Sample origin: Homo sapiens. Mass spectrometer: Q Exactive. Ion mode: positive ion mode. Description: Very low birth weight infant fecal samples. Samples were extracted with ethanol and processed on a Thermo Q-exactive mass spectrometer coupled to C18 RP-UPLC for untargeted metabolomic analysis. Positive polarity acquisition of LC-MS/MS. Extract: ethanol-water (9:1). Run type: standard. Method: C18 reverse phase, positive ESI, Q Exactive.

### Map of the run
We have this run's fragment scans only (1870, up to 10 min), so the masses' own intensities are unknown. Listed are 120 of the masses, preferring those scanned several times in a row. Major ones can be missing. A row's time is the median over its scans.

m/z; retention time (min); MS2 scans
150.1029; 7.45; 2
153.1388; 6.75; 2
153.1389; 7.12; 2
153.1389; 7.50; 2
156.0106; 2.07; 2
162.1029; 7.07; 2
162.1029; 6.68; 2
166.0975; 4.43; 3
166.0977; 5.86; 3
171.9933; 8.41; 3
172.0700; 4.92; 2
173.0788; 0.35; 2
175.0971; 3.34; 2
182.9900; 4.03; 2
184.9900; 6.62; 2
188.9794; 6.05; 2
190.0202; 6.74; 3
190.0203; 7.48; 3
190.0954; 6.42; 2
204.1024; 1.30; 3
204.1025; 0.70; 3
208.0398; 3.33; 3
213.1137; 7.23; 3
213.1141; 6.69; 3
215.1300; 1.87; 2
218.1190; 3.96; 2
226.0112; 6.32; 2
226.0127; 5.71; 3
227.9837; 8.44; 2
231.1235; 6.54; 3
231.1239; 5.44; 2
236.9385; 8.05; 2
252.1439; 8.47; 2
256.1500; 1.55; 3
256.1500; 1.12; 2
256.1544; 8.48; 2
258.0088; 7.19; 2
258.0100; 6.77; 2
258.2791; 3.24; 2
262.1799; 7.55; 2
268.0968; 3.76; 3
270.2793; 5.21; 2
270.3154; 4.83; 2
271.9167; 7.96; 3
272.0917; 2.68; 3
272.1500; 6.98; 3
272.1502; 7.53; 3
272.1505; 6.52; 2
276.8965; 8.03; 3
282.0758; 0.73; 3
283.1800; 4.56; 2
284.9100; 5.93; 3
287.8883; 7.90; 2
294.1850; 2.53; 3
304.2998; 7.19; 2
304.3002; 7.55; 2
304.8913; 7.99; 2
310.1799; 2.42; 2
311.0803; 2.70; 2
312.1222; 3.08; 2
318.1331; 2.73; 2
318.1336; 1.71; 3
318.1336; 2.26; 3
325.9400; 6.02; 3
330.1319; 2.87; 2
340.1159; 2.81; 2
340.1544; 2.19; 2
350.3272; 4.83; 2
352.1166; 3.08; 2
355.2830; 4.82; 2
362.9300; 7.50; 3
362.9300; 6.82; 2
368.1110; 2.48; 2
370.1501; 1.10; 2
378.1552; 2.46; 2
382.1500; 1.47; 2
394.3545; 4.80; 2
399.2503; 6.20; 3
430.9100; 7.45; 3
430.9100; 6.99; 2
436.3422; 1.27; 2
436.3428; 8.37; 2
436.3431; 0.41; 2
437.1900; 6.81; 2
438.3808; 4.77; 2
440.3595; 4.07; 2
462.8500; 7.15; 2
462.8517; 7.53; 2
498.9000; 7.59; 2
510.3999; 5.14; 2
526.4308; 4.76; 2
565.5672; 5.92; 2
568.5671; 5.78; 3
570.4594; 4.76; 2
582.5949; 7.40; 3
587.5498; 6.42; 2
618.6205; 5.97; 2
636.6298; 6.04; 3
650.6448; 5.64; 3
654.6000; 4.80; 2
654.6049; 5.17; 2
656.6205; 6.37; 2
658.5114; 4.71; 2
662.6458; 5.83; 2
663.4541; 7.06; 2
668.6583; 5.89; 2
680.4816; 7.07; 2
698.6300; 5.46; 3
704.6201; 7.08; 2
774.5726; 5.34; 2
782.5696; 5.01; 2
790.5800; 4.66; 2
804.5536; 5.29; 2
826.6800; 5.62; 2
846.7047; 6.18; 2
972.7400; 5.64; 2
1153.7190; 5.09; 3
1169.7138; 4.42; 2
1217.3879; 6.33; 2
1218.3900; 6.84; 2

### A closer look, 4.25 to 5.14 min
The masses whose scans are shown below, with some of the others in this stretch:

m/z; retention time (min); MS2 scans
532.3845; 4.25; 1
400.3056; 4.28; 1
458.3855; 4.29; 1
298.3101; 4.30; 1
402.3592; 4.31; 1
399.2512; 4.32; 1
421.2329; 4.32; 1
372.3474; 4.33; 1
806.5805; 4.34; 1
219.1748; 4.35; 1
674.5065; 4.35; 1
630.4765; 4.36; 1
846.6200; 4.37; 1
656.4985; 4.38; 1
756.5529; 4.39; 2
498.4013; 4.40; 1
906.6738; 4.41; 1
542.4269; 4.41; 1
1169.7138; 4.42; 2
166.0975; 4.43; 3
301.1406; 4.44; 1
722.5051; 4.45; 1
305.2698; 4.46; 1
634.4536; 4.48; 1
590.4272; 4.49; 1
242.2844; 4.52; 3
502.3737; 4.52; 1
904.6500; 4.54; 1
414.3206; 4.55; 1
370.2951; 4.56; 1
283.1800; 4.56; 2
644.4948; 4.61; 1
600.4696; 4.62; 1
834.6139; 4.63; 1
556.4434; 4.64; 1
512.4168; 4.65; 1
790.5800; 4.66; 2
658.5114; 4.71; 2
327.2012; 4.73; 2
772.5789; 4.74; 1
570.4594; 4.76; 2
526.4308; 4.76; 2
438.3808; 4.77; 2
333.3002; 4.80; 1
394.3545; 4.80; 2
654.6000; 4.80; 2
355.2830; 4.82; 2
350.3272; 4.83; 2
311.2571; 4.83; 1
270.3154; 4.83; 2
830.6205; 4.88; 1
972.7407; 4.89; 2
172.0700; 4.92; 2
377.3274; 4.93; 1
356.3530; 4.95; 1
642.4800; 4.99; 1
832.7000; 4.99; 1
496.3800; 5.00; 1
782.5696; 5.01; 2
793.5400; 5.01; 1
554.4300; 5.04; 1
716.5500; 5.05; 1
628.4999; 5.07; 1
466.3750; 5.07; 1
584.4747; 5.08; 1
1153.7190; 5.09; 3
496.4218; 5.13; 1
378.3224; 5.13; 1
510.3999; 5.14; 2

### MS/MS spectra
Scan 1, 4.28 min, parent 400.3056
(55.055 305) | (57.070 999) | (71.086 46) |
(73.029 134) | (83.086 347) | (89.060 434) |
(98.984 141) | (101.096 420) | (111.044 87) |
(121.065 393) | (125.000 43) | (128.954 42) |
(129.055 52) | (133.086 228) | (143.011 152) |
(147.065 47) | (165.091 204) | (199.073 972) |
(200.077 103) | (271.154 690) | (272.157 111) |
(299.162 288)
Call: C22H42NO5+; most likely C22H38O5 as [M+NH4]+. No structure assigned.
Ranked candidates for C22H38O5 [M+NH4]+: Triton X-45(n=4), CC(C)(C)CC(C)(C)c1ccc(OCCOCCOCCOCCO)cc1 (0.47); other (0.53)
Peak assignments: 271.154: C14H23O5+ (loss of C8H19N); 165.091: C10H13O2+; 147.065: C6H11O4+; 129.055: C6H9O3+; 121.065: C8H9O+; 111.044: C6H7O2+; 101.096: C6H13O+; 83.086: C6H11+; 73.029: C3H5O2+; 71.086: C5H11+; 57.070: C4H9+; 55.055: C4H7+

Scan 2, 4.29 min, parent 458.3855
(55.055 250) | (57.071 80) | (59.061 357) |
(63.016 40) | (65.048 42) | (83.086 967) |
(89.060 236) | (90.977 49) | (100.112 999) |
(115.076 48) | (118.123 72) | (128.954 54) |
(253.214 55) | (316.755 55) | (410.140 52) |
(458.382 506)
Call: Tentative composition C26H52NO5+.
Peak assignments: 458.382: C26H52NO5+ precursor; 118.123: C6H16NO+; 115.076: C6H11O2+; 100.112: C6H14N+; 83.086: C6H11+; 57.071: C4H9+; 55.055: C4H7+

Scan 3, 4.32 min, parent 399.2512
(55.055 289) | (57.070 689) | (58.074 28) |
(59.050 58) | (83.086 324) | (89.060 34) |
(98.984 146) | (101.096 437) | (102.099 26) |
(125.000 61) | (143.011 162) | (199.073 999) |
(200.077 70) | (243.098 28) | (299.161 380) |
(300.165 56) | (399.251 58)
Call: C18H39O7P, seen as [M+H]+; assigned to Tri(butoxyethyl)phosphate, CCCCOCCOP(=O)(OCCOCCCC)OCCOCCCC. Likely class: Organic phosphoric acids and derivatives.
Ranked candidates for C18H39O7P [M+H]+: Tri(butoxyethyl)phosphate, CCCCOCCOP(=O)(OCCOCCCC)OCCOCCCC (0.97); other (0.03)
Peak assignments: 399.251: C18H40O7P+ precursor; 299.161: C12H28O6P+ (*OP(=O)(OCCOCCCC)OCCOCCCC); 199.073: C6H16O5P+; 143.011: C2H8O5P+; 125.000: C2H6O4P+; 101.096: C6H13O+ (*CCOCCCC); 98.984: H4O4P+; 83.086: C6H11+; 59.050: C3H7O+; 57.070: C4H9+ (*CCCC); 55.055: C4H7+

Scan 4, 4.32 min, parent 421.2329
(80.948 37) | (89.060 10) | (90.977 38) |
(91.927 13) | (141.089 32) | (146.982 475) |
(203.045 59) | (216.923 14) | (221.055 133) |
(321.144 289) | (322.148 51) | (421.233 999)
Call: Comes out with scan 3, and the two masses fit one molecule, C18H39O7P, as [M+H]+ there and [M+Na]+ here. So this ion is probably C18H39NaO7P+.
Ranked candidates for C18H39O7P [M+Na]+: Tri(butoxyethyl)phosphate, CCCCOCCOP(=O)(OCCOCCCC)OCCOCCCC (0.17); other (0.83)
Peak assignments: 421.233: C18H39NaO7P+ precursor; 321.144: C12H27NaO6P+ (loss of C6H12O); 221.055: C6H15NaO5P+; 203.045: C6H13NaO4P+; 146.982: C2H5NaO4P+; 141.089: C6H14NaO2+

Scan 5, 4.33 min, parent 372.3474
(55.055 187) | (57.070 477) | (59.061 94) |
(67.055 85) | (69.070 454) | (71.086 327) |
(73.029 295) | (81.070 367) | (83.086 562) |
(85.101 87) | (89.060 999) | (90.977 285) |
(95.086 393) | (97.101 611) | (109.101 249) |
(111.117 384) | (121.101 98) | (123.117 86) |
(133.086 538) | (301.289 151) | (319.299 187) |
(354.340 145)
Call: Ion formula C22H46NO3+; adduct and structure open.
Peak assignments: 319.299: C22H39O+ (loss of 2 H2O + NH3); 301.289: C22H37+; 123.117: C9H15+; 121.101: C9H13+; 111.117: C8H15+; 109.101: C8H13+; 97.101: C7H13+; 95.086: C7H11+; 85.101: C6H13+; 83.086: C6H11+; 81.070: C6H9+; 73.029: C3H5O2+; 71.086: C5H11+; 69.070: C5H9+; 67.055: C5H7+; 57.070: C4H9+; 55.055: C4H7+

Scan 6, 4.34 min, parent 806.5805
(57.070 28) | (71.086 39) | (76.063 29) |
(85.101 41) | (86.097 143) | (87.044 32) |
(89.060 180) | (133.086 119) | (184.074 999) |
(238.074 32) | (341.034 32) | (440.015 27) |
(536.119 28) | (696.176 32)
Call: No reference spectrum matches. Formula: undetermined. Low-mass fragments fit 89.060 C4H9O2+, 86.097 C5H12N+. Often a marker: 89.060 (polyethylene glycol unit); isomers are possible.

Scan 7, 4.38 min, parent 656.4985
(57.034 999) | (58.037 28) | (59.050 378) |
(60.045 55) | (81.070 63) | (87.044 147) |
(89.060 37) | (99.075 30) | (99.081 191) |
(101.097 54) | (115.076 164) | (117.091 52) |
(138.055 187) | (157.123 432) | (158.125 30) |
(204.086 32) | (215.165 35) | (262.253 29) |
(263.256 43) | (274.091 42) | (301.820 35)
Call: C33H70NO11+; most likely C33H66O11 as [M+NH4]+. No structure assigned. Likely class: Organooxygen compounds.
Ranked candidates for C33H66O11 [M+NH4]+: C=CCOCC(C)OCC(C)OCC(C)OCC(C)OCC(C)OCC(C)OCC(C)OCC(C)OCC(C)OCC(C)O (in silico) (0.10); C=CCOC(C)COC(C)COC(C)COC(C)COC(C)COC(C)COC(C)COC(C)COC(C)COC(C)CO (in silico) (0.08); CCC(C)(C)C(=O)OCC(C)OCC(C)OCC(C)OCC(C)OCC(C)OCC(C)OCC(C)OCC(C)OCC(C)O (0.03); C=CCOCCCOCCCOCCCOCCCOCCCOCCCOCCCOCCCOCCCOCC(C)O (0.03); other (0.76)
Peak assignments: 274.091: C11H16NO7+; 157.123: C9H17O2+; 117.091: C6H13O2+; 115.076: C6H11O2+; 101.097: C6H13O+; 99.081: C6H11O+; 87.044: C4H7O2+; 81.070: C6H9+; 59.050: C3H7O+; 57.034: C3H5O+

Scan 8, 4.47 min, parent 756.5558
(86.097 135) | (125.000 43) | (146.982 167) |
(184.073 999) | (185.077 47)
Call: C42H79NO8P+; most likely C42H78NO8P as [M+H]+. No structure assigned.
Peak assignments: 184.073: C5H15NO4P+; 125.000: C2H6O4P+; 86.097: C5H12N+

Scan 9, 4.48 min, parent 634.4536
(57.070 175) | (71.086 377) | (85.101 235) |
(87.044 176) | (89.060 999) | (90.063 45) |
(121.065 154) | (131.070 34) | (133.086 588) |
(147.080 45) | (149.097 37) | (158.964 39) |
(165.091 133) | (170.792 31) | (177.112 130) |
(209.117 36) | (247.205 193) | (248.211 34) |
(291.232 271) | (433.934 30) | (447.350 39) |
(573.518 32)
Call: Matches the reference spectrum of Nonoxynol-9. Formula C33H60O10, ion [M+NH4]+, structure CCCCCCCCCc1ccc(OCCOCCOCCOCCOCCOCCOCCOCCOCCO)cc1. No standard was run, so an isomer is possible. (Phenol ethers).
Peak assignments: 291.232: C19H31O2+ (*CCOCCOc1ccc(CCCCCCCCC)cc1); 247.205: C17H27O+ (*CCOc1ccc(CCCCCCCCC)cc1); 209.117: C12H17O3+; 177.112: C8H17O4+ (*CCOCCOCCOCCO); 165.091: C10H13O2+; 149.097: C10H13O+; 147.080: C10H11O+; 133.086: C6H13O3+ (*CCOCCOCCO); 131.070: C6H11O3+; 121.065: C8H9O+; 89.060: C4H9O2+ (*CCOCCO); 87.044: C4H7O2+; 85.101: C6H13+ (*CCCCCC); 71.086: C5H11+ (*CCCCC); 57.070: C4H9+ (*CCCC)

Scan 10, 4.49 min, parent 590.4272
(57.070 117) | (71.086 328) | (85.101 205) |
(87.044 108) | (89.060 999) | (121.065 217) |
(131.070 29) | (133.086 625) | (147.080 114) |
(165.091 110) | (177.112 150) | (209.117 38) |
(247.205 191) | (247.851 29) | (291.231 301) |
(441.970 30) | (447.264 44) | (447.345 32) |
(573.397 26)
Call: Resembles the [M+NH4]+ spectrum of Nonoxynol-9 (CCCCCCCCCc1ccc(OCCOCCOCCOCCOCCOCCOCCOCCOCCO)cc1, m/z 634.4525); the precursor differs by -C2H4O. Likely C31H56O9, observed as [M+NH4]+.
Peak assignments: 291.231: C19H31O2+; 247.205: C17H27O+; 209.117: C12H17O3+; 165.091: C10H13O2+; 147.080: C10H11O+; 131.070: C6H11O3+; 121.065: C8H9O+; 87.044: C4H7O2+; 85.101: C6H13+; 71.086: C5H11+; 57.070: C4H9+

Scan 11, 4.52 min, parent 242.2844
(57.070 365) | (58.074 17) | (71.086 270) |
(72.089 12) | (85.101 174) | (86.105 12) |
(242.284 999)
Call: Ion formula C16H36N+; adduct and structure open. Likely class: Organonitrogen compounds.
Peak assignments: 242.284: C16H36N+ precursor; 85.101: C6H13+ (loss of C10H23N); 71.086: C5H11+ (loss of C11H25N); 57.070: C4H9+ (loss of C12H27N)

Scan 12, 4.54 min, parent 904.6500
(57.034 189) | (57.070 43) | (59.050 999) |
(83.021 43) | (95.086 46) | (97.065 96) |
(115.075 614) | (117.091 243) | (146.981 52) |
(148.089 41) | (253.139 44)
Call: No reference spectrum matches. Formula: undetermined. Low-mass fragments fit 59.050 C3H7O+, 57.034 C3H5O+.

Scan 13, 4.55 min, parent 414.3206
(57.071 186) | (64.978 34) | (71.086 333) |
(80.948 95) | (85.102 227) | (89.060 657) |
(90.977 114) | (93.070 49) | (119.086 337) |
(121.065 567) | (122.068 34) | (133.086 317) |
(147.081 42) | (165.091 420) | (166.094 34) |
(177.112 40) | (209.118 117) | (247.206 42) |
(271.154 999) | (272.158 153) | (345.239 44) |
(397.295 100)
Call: Ion formula C23H44NO5+; adduct and structure open.
Peak assignments: 397.295: C23H41O5+ (loss of NH3); 271.154: C14H23O5+ (loss of C9H21N); 209.118: C12H17O3+; 165.091: C10H13O2+; 147.081: C10H11O+; 121.065: C8H9O+; 119.086: C9H11+; 93.070: C7H9+; 85.102: C6H13+; 71.086: C5H11+; 57.071: C4H9+

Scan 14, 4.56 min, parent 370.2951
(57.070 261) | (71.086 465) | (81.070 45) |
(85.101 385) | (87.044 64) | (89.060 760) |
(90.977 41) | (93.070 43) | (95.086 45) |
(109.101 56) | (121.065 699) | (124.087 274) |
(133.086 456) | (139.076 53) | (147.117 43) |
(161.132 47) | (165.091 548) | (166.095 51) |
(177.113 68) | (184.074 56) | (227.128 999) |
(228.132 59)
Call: C21H40NO4+; most likely C21H36O4 as [M+NH4]+. No structure assigned. Likely class: Phenol ethers.
Peak assignments: 227.128: C12H19O4+ (loss of C9H21N); 165.091: C10H13O2+; 161.132: C12H17+; 147.117: C11H15+; 139.076: C8H11O2+; 121.065: C8H9O+; 109.101: C8H13+; 95.086: C7H11+; 93.070: C7H9+; 87.044: C4H7O2+; 85.101: C6H13+; 81.070: C6H9+; 71.086: C5H11+; 57.070: C4H9+

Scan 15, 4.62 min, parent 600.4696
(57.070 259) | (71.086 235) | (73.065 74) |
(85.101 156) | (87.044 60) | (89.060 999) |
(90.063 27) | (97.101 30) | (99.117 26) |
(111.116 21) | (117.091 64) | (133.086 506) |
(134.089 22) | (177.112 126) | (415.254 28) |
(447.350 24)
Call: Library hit: Polidocanol; C30H62O10; [M+NH4]+; CCCCCCCCCCCCOCCOCCOCCOCCOCCOCCOCCOCCOCCO. Branching and double-bond position are not determined by this spectrum.
Peak assignments: 177.112: C8H17O4+; 133.086: C6H13O3+; 117.091: C6H13O2+; 89.060: C4H9O2+; 85.101: C6H13+; 73.065: C4H9O+; 71.086: C5H11+; 57.070: C4H9+

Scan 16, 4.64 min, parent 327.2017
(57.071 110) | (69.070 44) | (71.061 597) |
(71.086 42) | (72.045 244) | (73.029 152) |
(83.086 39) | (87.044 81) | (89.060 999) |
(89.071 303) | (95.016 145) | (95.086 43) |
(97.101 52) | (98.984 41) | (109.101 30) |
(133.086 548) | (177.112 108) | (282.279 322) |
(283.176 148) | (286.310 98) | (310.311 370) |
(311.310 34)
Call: C14H30O8, seen as [M+H]+; assigned to heptaethylene glycol, OCCOCCOCCOCCOCCOCCOCCO. Likely class: Organooxygen compounds.
Ranked candidates for C14H30O8 [M+H]+: heptaethylene glycol, OCCOCCOCCOCCOCCOCCOCCO (1.00); other (0.00)
Peak assignments: 283.176: C12H27O7+ (loss of C2H4O); 177.112: C8H17O4+ (*CCOCCOCCOCCO); 133.086: C6H13O3+ (*CCOCCOCCO); 97.101: C7H13+; 95.086: C7H11+; 89.060: C4H9O2+ (*CCOCCO); 87.044: C4H7O2+; 73.029: C3H5O2+; 71.086: C5H11+; 69.070: C5H9+; 57.071: C4H9+

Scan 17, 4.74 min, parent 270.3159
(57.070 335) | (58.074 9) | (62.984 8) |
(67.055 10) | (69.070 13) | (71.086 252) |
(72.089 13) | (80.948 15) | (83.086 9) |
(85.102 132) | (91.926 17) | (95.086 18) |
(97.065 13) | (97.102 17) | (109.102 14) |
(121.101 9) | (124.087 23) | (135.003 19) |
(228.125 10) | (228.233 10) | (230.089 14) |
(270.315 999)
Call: Ion formula C18H40N+; adduct and structure open. Likely class: Organonitrogen compounds.
Peak assignments: 270.315: C18H40N+ precursor; 97.102: C7H13+; 85.102: C6H13+ (loss of C12H27N); 71.086: C5H11+ (loss of C13H29N); 57.070: C4H9+

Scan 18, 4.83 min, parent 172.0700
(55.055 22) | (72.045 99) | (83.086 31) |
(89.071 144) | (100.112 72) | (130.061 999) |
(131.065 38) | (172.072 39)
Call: C6H10N3O3+; most likely C6H9N3O3 as [M+H]+. No structure assigned.
Peak assignments: 172.072: C6H10N3O3+ precursor; 130.061: C4H8N3O2+ (loss of C2H2O); 89.071: C3H9N2O+ (loss of C3HNO2); 72.045: C3H6NO+ (loss of C3H4N2O2)

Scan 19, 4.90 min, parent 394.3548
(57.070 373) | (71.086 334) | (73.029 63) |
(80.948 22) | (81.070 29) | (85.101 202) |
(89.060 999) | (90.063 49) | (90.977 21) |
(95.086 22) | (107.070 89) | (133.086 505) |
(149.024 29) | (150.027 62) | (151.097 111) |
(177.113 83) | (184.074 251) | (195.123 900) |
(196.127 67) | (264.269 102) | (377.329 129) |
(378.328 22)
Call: C21H48NO5+; most likely C21H44O5 as [M+NH4]+. No structure assigned. Likely class: Organooxygen compounds.
Peak assignments: 377.329: C21H45O5+ (loss of NH3); 264.269: C18H34N+; 195.123: C8H19O5+ (loss of C13H29N); 151.097: C6H15O4+; 107.070: C4H11O3+; 85.101: C6H13+; 73.029: C3H5O2+; 71.086: C5H11+; 57.070: C4H9+

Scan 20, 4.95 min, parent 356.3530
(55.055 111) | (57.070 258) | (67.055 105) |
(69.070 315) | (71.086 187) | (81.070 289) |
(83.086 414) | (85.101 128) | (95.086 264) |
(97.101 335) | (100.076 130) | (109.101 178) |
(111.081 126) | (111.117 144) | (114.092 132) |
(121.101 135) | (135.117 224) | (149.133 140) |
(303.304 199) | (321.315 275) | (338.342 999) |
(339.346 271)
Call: C22H46NO2+; most likely C22H45NO2 as [M+H]+. No structure assigned. Likely class: Fatty Acyls.
Peak assignments: 338.342: C22H44NO+ (loss of H2O); 321.315: C22H41O+ (loss of H2O + NH3); 303.304: C22H39+ (loss of 2 H2O + NH3); 149.133: C11H17+; 135.117: C10H15+; 121.101: C9H13+; 114.092: C6H12NO+; 111.117: C8H15+; 111.081: C7H11O+; 109.101: C8H13+; 100.076: C5H10NO+; 97.101: C7H13+; 95.086: C7H11+; 85.101: C6H13+; 83.086: C6H11+; 81.070: C6H9+; 71.086: C5H11+; 69.070: C5H9+; 67.055: C5H7+; 57.070: C4H9+; 55.055: C4H7+

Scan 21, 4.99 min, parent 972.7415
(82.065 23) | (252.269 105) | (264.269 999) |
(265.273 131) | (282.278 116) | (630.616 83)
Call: C54H102NO13+; most likely C54H101NO13 as [M+H]+. No structure assigned. Likely class: Sphingolipids.
Peak assignments: 630.616: C42H80NO2+; 282.278: C18H36NO+; 264.269: C18H34N+; 252.269: C17H34N+

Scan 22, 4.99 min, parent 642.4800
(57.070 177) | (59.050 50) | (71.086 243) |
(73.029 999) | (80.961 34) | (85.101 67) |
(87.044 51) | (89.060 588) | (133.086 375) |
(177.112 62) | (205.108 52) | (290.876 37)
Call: C32H68NO11+; most likely C32H64O11 as [M+NH4]+. No structure assigned.
Ranked candidates for C32H64O11 [M+NH4]+: CCCCCCCCCCCCCOCCOCCOCCOCCOCCOCCOCCOCCOCCOC=O (in silico) (0.15); CCCCCCCCCCCCCOCCOCCOCCOCCOCCOCCOCCOCCOCCC(=O)O (0.05); other (0.80)
Peak assignments: 205.108: C9H17O5+; 177.112: C8H17O4+; 133.086: C6H13O3+; 89.060: C4H9O2+; 87.044: C4H7O2+; 85.101: C6H13+; 73.029: C3H5O2+; 71.086: C5H11+; 59.050: C3H7O+; 57.070: C4H9+

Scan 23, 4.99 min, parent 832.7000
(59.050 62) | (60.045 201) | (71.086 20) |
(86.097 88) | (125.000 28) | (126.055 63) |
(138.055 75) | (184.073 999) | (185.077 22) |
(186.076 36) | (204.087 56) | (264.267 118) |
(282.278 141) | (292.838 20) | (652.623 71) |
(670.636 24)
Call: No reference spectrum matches. Formula: undetermined. Low-mass fragments fit 86.097 C5H12N+, 60.045 C2H6NO+, 59.050 C3H7O+.

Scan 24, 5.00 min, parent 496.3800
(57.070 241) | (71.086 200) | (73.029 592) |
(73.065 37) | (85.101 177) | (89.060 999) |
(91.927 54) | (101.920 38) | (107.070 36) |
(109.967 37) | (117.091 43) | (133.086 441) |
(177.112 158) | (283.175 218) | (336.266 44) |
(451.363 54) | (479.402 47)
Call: C25H54NO8+; most likely C25H50O8 as [M+NH4]+. No structure assigned. Likely class: Carboxylic acids and derivatives.
Ranked candidates for C25H50O8 [M+NH4]+: CCCCCCCCCCCCOCCOCCOCCOCCOCCOCCOC=O (in silico) (0.18); other (0.82)
Peak assignments: 451.363: C24H51O7+ (loss of CH3NO); 283.175: C12H27O7+; 177.112: C8H17O4+; 133.086: C6H13O3+; 117.091: C6H13O2+; 89.060: C4H9O2+; 85.101: C6H13+; 73.029: C3H5O2+; 71.086: C5H11+; 57.070: C4H9+

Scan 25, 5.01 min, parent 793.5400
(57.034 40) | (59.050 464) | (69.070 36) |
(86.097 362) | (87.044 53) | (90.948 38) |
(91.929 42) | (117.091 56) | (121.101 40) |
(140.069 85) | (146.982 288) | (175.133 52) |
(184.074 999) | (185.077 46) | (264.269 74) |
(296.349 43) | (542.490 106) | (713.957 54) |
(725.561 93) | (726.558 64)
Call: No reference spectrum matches. Formula: undetermined. Low-mass fragments fit 87.044 C4H7O2+, 86.097 C5H12N+, 59.050 C3H7O+.

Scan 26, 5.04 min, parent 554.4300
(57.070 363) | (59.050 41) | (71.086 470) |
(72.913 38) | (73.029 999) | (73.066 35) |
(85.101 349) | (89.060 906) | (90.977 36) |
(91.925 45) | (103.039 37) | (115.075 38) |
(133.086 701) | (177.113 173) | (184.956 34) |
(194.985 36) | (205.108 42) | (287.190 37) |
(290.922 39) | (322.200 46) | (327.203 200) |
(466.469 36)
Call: C28H60NO9+; most likely C28H56O9 as [M+NH4]+. No structure assigned.
Ranked candidates for C28H56O9 [M+NH4]+: CCCCCCCCCCCCCC(=O)OCCOCCOCCOCCOCCOCCOCCO (0.25); other (0.75)
Peak assignments: 327.203: C14H31O8+; 205.108: C9H17O5+; 177.113: C8H17O4+; 133.086: C6H13O3+; 89.060: C4H9O2+; 85.101: C6H13+; 73.029: C3H5O2+; 71.086: C5H11+; 59.050: C3H7O+; 57.070: C4H9+

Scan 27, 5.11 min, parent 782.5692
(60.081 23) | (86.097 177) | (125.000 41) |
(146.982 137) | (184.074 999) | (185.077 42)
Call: Ion formula C42H82NNaO8P+; adduct and structure open. Likely class: Glycerophospholipids.
Peak assignments: 146.982: C2H5NaO4P+; 86.097: C5H12N+

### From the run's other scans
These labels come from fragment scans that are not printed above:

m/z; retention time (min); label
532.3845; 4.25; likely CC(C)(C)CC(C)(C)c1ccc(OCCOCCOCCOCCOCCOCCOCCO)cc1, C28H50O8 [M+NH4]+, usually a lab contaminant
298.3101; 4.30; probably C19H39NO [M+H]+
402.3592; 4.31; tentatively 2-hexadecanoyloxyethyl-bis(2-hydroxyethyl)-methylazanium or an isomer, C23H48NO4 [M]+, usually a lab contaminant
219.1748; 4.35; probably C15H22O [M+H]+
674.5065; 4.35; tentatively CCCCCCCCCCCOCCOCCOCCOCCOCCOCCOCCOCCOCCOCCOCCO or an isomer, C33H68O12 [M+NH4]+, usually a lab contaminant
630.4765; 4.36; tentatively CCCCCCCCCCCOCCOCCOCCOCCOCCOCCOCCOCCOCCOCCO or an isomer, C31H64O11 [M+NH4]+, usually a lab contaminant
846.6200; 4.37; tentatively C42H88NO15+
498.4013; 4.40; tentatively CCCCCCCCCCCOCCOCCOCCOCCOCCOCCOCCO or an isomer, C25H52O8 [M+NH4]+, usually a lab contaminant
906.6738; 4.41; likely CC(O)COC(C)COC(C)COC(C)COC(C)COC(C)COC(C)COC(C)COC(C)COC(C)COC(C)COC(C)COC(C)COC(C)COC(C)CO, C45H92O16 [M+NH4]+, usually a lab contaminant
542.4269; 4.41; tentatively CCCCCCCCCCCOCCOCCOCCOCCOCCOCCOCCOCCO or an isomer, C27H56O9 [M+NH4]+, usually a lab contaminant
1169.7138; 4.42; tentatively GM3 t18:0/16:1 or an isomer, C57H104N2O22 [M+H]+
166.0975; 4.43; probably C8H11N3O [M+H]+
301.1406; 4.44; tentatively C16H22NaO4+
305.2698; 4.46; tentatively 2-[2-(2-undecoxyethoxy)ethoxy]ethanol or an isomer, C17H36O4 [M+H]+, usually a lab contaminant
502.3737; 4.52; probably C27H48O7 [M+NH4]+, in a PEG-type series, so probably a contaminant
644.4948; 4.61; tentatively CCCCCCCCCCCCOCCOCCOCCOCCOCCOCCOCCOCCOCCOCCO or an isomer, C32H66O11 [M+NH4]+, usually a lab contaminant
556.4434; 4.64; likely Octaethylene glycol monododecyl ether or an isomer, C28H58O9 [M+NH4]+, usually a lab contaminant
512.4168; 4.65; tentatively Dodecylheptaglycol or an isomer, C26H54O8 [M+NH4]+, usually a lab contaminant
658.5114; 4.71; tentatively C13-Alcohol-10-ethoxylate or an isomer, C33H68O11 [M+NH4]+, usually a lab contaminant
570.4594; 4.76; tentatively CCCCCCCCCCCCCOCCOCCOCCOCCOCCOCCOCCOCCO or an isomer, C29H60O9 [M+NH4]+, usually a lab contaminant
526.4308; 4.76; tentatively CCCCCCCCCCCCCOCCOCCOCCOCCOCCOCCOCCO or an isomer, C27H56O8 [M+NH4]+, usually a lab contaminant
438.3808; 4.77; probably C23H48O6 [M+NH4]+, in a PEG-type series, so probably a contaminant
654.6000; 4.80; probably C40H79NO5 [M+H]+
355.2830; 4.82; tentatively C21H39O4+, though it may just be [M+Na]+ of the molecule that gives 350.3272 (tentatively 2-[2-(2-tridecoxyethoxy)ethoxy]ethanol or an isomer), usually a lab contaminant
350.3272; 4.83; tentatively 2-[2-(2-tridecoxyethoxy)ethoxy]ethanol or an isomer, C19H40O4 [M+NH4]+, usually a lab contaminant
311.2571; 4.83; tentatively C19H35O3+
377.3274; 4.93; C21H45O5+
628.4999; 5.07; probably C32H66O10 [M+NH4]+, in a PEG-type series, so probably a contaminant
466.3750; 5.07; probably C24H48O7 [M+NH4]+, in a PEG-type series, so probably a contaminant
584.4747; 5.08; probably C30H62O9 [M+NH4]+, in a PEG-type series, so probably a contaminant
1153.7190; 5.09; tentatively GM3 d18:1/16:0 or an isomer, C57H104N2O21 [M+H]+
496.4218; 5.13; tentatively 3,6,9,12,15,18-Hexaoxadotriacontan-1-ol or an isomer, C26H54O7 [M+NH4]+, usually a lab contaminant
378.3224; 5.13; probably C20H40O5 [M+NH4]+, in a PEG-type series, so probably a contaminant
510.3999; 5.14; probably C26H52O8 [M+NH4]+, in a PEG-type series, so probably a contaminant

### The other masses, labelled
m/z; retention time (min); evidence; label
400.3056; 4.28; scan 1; probably C22H38O5 [M+NH4]+, in a PEG-type series, so probably a contaminant
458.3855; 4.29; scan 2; tentatively C26H52NO5+
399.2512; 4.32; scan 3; Tri(butoxyethyl)phosphate, C18H39O7P [M+H]+, usually a lab contaminant
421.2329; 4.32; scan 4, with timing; probably [M+Na]+ of the molecule that gives 399.2512 (Tri(butoxyethyl)phosphate), usually a lab contaminant
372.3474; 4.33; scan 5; C22H46NO3+
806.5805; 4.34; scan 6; unknown
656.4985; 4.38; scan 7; probably C33H66O11 [M+NH4]+
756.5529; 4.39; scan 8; probably C42H78NO8P [M+H]+
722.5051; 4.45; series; likely an ethoxylated polymer, in a series with steps of C2H4O
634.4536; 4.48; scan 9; putatively Nonoxynol-9, C33H60O10 [M+NH4]+, usually a lab contaminant
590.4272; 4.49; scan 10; probably C31H56O9 [M+NH4]+, in a PEG-type series, so probably a contaminant
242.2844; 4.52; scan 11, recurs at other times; C16H36N+ (perhaps background, or a peak's tail)
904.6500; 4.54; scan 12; unknown
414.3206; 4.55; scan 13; C23H44NO5+, in a PEG-type series, so probably a contaminant
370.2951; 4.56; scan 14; probably C21H36O4 [M+NH4]+, in a PEG-type series, so probably a contaminant
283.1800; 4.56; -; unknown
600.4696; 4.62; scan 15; putatively Polidocanol or an isomer, C30H62O10 [M+NH4]+, usually a lab contaminant
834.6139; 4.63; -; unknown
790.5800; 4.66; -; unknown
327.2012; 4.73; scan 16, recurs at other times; heptaethylene glycol, C14H30O8 [M+H]+, usually a lab contaminant (perhaps background, or a peak's tail)
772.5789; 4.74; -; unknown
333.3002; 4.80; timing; probably [M+H]+ of the molecule that gives 350.3272 (tentatively 2-[2-(2-tridecoxyethoxy)ethoxy]ethanol or an isomer), usually a lab contaminant
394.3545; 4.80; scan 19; probably C21H44O5 [M+NH4]+, in a PEG-type series, so probably a contaminant
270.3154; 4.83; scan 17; C18H40N+
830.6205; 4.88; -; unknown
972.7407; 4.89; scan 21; probably C54H101NO13 [M+H]+
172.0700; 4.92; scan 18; probably C6H9N3O3 [M+H]+
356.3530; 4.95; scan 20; probably C22H45NO2 [M+H]+
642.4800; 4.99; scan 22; probably C32H64O11 [M+NH4]+, in a PEG-type series, so probably a contaminant
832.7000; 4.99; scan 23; unknown
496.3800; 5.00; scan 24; probably C25H50O8 [M+NH4]+
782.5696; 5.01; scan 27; C42H82NNaO8P+
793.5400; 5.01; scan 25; unknown
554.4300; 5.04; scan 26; probably C28H56O9 [M+NH4]+, in a PEG-type series, so probably a contaminant
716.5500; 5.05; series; likely an ethoxylated polymer, in a series with steps of C2H4O

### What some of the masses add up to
- At 4.32 min, 2 masses probably come from one molecule, Tri(butoxyethyl)phosphate (C18H39O7P), usually a lab contaminant: 399.2512 [M+H]+ and 421.2329 [M+Na]+.
- At 4.83 min, 2 masses probably come from one molecule, tentatively 2-[2-(2-tridecoxyethoxy)ethoxy]ethanol or an isomer (C19H40O4), usually a lab contaminant: 350.3272 [M+NH4]+ and 333.3002 [M+H]+.